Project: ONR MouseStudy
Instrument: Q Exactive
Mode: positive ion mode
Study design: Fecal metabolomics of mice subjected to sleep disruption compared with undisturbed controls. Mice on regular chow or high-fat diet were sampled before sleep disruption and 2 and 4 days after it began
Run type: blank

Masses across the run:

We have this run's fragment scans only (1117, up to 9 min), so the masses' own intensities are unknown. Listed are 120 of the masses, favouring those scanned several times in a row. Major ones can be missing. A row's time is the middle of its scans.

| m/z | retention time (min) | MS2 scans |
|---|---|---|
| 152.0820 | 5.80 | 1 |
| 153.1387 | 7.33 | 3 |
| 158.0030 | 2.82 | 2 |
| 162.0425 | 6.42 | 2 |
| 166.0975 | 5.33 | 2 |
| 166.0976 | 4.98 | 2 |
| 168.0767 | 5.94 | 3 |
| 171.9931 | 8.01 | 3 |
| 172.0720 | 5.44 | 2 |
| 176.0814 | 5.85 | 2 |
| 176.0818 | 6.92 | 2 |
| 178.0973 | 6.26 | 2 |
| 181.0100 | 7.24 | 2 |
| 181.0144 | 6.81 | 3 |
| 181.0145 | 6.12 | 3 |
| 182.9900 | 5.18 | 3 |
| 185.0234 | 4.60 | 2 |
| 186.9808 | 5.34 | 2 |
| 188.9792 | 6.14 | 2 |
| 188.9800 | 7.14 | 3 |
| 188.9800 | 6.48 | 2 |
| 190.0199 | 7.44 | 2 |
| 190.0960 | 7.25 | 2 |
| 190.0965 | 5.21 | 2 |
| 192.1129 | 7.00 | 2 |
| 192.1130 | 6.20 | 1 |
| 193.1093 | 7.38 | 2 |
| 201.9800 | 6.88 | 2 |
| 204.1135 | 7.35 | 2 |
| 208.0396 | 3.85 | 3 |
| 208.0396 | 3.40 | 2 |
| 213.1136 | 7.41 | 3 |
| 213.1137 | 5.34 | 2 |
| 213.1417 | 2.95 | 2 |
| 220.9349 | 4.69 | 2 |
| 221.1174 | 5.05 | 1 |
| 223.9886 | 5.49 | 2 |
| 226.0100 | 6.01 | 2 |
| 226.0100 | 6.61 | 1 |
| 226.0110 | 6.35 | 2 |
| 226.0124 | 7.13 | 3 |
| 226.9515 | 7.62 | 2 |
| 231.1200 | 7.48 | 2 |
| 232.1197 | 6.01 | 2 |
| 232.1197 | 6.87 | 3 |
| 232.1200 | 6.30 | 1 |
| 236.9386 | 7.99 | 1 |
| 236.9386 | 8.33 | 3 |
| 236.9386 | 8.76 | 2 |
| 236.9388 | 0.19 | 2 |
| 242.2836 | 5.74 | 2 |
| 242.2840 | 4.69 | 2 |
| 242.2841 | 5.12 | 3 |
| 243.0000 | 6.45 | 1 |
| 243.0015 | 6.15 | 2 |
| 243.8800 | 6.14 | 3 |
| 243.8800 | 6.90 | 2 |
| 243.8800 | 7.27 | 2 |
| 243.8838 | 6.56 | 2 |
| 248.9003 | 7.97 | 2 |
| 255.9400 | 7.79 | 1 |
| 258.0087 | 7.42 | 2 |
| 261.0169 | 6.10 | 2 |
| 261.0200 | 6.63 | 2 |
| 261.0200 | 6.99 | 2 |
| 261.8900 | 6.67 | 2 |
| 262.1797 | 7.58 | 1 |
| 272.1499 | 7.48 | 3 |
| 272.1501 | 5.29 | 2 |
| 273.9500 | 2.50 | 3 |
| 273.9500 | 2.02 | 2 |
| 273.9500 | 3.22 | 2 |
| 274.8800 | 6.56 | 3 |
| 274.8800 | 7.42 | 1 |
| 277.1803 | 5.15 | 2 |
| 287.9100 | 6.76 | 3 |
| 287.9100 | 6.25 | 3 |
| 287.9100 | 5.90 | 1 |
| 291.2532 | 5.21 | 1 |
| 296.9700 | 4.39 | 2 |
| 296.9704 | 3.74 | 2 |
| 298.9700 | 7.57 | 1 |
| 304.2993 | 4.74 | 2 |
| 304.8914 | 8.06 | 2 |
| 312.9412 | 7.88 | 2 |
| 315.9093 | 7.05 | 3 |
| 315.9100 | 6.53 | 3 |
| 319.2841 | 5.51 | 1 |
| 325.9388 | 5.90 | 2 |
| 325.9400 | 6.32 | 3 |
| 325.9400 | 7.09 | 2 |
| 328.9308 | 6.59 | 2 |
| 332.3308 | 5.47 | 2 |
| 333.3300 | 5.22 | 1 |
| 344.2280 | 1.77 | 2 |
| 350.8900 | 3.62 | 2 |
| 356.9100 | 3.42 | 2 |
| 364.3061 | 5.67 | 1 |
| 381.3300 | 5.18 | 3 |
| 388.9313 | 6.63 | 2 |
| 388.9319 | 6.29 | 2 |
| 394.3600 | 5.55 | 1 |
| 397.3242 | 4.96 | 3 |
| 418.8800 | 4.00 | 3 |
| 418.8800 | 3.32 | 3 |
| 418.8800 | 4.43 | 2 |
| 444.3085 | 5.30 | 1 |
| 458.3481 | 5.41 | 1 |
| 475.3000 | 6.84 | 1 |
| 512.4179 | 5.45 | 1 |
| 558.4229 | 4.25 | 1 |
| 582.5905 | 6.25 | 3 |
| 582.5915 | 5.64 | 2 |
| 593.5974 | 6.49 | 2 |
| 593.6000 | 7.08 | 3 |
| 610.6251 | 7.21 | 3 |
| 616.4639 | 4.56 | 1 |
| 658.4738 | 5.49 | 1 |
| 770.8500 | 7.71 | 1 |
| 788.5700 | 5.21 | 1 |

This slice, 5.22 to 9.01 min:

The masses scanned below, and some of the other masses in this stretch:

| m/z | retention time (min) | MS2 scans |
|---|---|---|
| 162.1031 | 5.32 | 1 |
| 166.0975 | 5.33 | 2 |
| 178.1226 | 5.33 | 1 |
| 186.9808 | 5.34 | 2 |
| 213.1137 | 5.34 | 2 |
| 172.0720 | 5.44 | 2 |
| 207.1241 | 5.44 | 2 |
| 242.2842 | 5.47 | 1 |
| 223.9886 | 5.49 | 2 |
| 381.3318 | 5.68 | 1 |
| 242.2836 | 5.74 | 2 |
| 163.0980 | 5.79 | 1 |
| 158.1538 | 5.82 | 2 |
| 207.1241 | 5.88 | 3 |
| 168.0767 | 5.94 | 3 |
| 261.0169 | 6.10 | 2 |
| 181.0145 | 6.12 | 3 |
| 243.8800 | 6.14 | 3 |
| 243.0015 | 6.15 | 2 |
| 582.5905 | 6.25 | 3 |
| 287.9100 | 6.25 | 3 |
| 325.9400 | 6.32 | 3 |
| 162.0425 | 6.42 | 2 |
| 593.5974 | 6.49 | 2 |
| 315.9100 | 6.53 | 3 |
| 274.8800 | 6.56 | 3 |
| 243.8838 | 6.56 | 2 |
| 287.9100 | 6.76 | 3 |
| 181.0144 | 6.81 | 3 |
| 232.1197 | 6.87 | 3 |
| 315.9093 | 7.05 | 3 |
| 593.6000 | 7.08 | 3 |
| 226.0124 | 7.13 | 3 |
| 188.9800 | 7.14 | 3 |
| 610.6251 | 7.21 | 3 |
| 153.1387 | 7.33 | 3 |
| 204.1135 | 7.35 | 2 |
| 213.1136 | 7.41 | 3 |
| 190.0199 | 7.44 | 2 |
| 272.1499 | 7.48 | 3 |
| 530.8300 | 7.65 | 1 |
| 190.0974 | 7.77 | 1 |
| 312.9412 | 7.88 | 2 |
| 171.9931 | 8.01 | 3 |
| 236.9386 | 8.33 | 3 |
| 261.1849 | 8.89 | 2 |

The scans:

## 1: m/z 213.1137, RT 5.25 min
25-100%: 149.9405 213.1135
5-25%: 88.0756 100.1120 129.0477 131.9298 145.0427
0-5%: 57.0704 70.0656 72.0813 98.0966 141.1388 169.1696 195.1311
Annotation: Ion formula probably C12H13N4+. This ion alone may not settle the call.

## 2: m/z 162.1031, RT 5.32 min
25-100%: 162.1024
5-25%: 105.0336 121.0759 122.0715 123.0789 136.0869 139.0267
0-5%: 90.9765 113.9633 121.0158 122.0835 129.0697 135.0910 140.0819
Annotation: Ion formula probably C9H12N3+. The call may need more than this one scan.

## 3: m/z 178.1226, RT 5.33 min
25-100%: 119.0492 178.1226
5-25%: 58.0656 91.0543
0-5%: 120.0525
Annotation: The ion is C11H16NO+. (p = 1.00).
Chance of each structure for C11H16NO [M]+:
34% (3-formylphenyl)methyl-trimethylazanium, C[N+](C)(C)Cc1cccc(C=O)c1
27% (2-formylphenyl)methyl-trimethylazanium, C[N+](C)(C)Cc1ccccc1C=O
16% trimethyl(phenacyl)azanium, C[N+](C)(C)CC(=O)c1ccccc1
4% (4-formylphenyl)methyl-trimethylazanium, C[N+](C)(C)Cc1ccc(C=O)cc1
19% not listed
Peak formulas, by exact mass:
178.1226: C11H16NO+ precursor
119.0492: C8H7O+ (C3H9N lost)
91.0543: C7H7+ (C4H9NO lost)
58.0656: C3H8N+

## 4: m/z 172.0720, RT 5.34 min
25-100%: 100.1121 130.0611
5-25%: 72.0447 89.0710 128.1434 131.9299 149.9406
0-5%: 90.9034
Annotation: Likely formula C6H9N3O3 ([M+H]+, ion C6H10N3O3+). (p = 0.92).
Chance of each structure for C6H9N3O3 [M+H]+:
11% 1-[2-(nitromethylidene)imidazolidin-1-yl]ethanone, CC(=O)N1CCNC1=C[N+](=O)[O-]
89% not listed
Peak formulas, by exact mass:
130.0611: C4H8N3O2+ (C2H2O lost)
89.0710: C3H9N2O+ (C3HNO2 lost)
72.0447: C3H6NO+

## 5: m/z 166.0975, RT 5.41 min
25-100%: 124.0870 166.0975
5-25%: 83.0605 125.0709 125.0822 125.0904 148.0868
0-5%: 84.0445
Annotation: The ion is C8H12N3O+. (p = 0.99).
Peak formulas, by exact mass:
166.0975: C8H12N3O+ precursor
148.0868: C8H10N3+ (H2O lost)
125.0709: C6H9N2O+ (C2H3N lost)
124.0870: C6H10N3+ (C2H2O lost)
84.0445: C4H6NO+ (C4H6N2 lost)
83.0605: C4H7N2+ (C4H5NO lost)

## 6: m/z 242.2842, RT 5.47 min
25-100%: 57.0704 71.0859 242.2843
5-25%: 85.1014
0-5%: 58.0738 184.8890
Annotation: The ion is C16H36N+. (p = 1.00).
Peak formulas, by exact mass:
242.2843: C16H36N+ precursor
85.1014: C6H13+
71.0859: C5H11+
57.0704: C4H9+

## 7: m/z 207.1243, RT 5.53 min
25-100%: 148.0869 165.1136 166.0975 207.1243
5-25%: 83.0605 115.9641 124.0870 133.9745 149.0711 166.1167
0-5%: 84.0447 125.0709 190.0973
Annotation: The ion is C10H15N4O+. (p = 1.00).
Peak formulas, by exact mass:
207.1243: C10H15N4O+ precursor
190.0973: C10H12N3O+ (NH3 lost)
166.0975: C8H12N3O+ (C2H3N lost)
165.1136: C8H13N4+ (C2H2O lost)
149.0711: C8H9N2O+ (C2H6N2 lost)
148.0869: C8H10N3+ (C2H5NO lost)
125.0709: C6H9N2O+ (C4H6N2 lost)
124.0870: C6H10N3+ (C4H5NO lost)
84.0447: C4H6NO+
83.0605: C4H7N2+

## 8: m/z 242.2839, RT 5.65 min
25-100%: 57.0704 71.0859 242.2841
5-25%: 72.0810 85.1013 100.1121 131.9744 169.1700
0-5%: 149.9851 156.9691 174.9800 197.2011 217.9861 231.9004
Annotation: The ion is C16H36N+. May be an in-source fragment. (p = 1.00).
Peak formulas, by exact mass:
242.2841: C16H36N+ precursor
100.1121: C6H14N+
85.1013: C6H13+
72.0810: C4H10N+
71.0859: C5H11+
57.0704: C4H9+

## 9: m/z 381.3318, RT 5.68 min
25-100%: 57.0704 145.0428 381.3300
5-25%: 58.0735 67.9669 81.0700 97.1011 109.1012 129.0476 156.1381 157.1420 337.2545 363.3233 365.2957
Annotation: The ion is C19H45N2O5+. This ion alone may not settle the call. (p = 0.91).
Peak formulas, by exact mass:
381.3300: C19H45N2O5+ precursor
363.3233: C19H43N2O4+ (H2O lost)
156.1381: C9H18NO+
109.1012: C8H13+
97.1011: C7H13+
81.0700: C6H9+
57.0704: C4H9+

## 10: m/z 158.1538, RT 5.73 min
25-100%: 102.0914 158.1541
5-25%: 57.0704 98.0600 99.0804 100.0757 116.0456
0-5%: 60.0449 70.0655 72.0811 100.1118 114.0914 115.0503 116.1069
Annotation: Likely formula C9H19NO ([M+H]+, ion C9H20NO+). (p = 0.89).
Peak formulas, by exact mass:
158.1541: C9H20NO+ precursor
116.1069: C6H14NO+ (C3H6 lost)
114.0914: C6H12NO+ (C3H8 lost)
102.0914: C5H12NO+ (C4H8 lost)
100.1118: C6H14N+ (C3H6O lost)
100.0757: C5H10NO+ (C4H10 lost)
99.0804: C6H11O+ (C3H9N lost)
72.0811: C4H10N+ (C5H10O lost)
70.0655: C4H8N+ (C5H12O lost)
60.0449: C2H6NO+ (C7H14 lost)
57.0704: C4H9+

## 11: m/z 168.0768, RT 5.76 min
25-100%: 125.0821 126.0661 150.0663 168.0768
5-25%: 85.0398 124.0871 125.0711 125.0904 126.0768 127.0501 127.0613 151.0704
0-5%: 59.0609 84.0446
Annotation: Likely formula C7H9N3O2 ([M+H]+, ion C7H10N3O2+). (p = 0.94).
Chance of each structure for C7H9N3O2 [M+H]+:
6% N-(6-methoxypyrimidin-4-yl)acetamide, COc1cc(NC(C)=O)ncn1
4% CC(=O)c1c(N)nc(C)[nH]c1=O (in silico)
3% N-(2-methyl-6-oxo-1H-pyrimidin-4-yl)acetamide, CC(=O)Nc1cc(=O)[nH]c(C)n1 (in silico)
87% not listed
Peak formulas, by exact mass:
168.0768: C7H10N3O2+ precursor
150.0663: C7H8N3O+ (H2O lost)
127.0501: C5H7N2O2+ (C2H3N lost)
126.0661: C5H8N3O+ (C2H2O lost)
125.0711: C6H9N2O+ (HNCO lost)
124.0871: C6H10N3+ (CO2 lost)
85.0398: C3H5N2O+ (C4H5NO lost)
84.0446: C4H6NO+ (C3H4N2O lost)
59.0609: C2H7N2+

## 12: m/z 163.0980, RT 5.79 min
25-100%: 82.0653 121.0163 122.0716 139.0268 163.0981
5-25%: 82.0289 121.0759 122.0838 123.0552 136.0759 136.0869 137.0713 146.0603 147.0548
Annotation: Ion formula probably C8H11N4+.

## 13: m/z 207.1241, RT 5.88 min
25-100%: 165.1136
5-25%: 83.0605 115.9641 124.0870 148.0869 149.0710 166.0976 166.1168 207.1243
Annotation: The ion is C10H15N4O+. (p = 0.95).
Peak formulas, by exact mass:
207.1243: C10H15N4O+ precursor
166.0976: C8H12N3O+ (C2H3N lost)
165.1136: C8H13N4+ (C2H2O lost)
149.0710: C8H9N2O+ (C2H6N2 lost)
148.0869: C8H10N3+ (C2H5NO lost)
124.0870: C6H10N3+ (C4H5NO lost)
83.0605: C4H7N2+

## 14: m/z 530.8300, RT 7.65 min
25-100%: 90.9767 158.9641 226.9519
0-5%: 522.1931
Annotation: Reads as inorganic or metal-containing ion. (p = 0.80)

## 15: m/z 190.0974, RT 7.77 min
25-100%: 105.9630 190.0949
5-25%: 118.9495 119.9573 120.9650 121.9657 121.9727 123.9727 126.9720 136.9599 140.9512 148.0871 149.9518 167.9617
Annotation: Reads as inorganic or metal-containing ion. This scan alone may not settle the call. (p = 0.78)

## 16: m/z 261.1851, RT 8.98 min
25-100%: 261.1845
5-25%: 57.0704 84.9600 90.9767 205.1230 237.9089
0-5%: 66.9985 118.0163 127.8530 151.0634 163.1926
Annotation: Losses from the precursor: C4H8 to 205.1230. Small ions: 57.0704 C4H9+. Formula: undetermined. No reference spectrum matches.

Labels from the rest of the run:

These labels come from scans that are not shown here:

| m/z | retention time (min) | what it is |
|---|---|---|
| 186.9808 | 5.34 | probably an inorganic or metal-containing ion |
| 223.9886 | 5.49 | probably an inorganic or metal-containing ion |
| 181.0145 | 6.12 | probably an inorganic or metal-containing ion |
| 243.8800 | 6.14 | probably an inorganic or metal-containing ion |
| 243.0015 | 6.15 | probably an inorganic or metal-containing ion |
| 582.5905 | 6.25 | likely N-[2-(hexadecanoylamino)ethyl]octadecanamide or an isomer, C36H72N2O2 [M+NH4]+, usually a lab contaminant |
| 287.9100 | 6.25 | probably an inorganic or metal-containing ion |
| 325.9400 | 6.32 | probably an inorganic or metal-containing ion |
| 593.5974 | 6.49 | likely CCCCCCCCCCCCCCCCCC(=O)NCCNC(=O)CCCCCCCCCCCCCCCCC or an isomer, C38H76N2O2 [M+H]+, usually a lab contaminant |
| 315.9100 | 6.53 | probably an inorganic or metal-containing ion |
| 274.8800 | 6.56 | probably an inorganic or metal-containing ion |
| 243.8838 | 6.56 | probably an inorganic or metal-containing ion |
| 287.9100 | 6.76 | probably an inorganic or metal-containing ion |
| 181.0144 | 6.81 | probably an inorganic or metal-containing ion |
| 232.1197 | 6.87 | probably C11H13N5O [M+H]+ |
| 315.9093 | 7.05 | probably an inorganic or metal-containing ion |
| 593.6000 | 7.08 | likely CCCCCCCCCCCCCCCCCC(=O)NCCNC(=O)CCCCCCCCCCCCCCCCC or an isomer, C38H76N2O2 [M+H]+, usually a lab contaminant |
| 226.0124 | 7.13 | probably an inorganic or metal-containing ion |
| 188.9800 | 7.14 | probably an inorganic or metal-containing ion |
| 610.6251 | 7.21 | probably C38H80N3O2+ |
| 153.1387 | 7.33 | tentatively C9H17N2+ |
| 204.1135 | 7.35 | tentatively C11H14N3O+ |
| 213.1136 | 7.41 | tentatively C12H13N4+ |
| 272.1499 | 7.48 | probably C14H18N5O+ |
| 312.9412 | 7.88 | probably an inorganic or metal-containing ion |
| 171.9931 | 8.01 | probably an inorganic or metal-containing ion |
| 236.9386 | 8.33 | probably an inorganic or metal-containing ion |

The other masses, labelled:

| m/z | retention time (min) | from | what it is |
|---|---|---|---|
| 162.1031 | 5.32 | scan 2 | tentatively C9H12N3+ |
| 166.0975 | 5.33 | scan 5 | C8H12N3O+ |
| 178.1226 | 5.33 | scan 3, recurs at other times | C11H16NO+ (perhaps background, or a peak's tail) |
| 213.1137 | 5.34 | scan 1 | tentatively C12H13N4+ |
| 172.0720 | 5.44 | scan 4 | probably C6H9N3O3 [M+H]+ |
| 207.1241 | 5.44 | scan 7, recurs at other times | C10H15N4O+ (perhaps background, or a peak's tail) |
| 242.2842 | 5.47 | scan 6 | C16H36N+ |
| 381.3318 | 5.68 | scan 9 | probably C19H45N2O5+ |
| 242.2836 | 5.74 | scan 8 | C16H36N+ |
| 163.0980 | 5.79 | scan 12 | tentatively C8H11N4+ |
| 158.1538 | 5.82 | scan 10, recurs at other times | probably C9H19NO [M+H]+ (perhaps background, or a peak's tail) |
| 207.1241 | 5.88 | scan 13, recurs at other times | C10H15N4O+ (perhaps background, or a peak's tail) |
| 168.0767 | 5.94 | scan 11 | probably C7H9N3O2 [M+H]+ |
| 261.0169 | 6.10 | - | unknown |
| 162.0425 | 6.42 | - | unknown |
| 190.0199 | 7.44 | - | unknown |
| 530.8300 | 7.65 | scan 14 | probably an inorganic or metal-containing ion |
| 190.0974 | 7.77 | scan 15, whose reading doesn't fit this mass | unknown |
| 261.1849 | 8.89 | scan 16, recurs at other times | unknown (perhaps background, or a peak's tail) |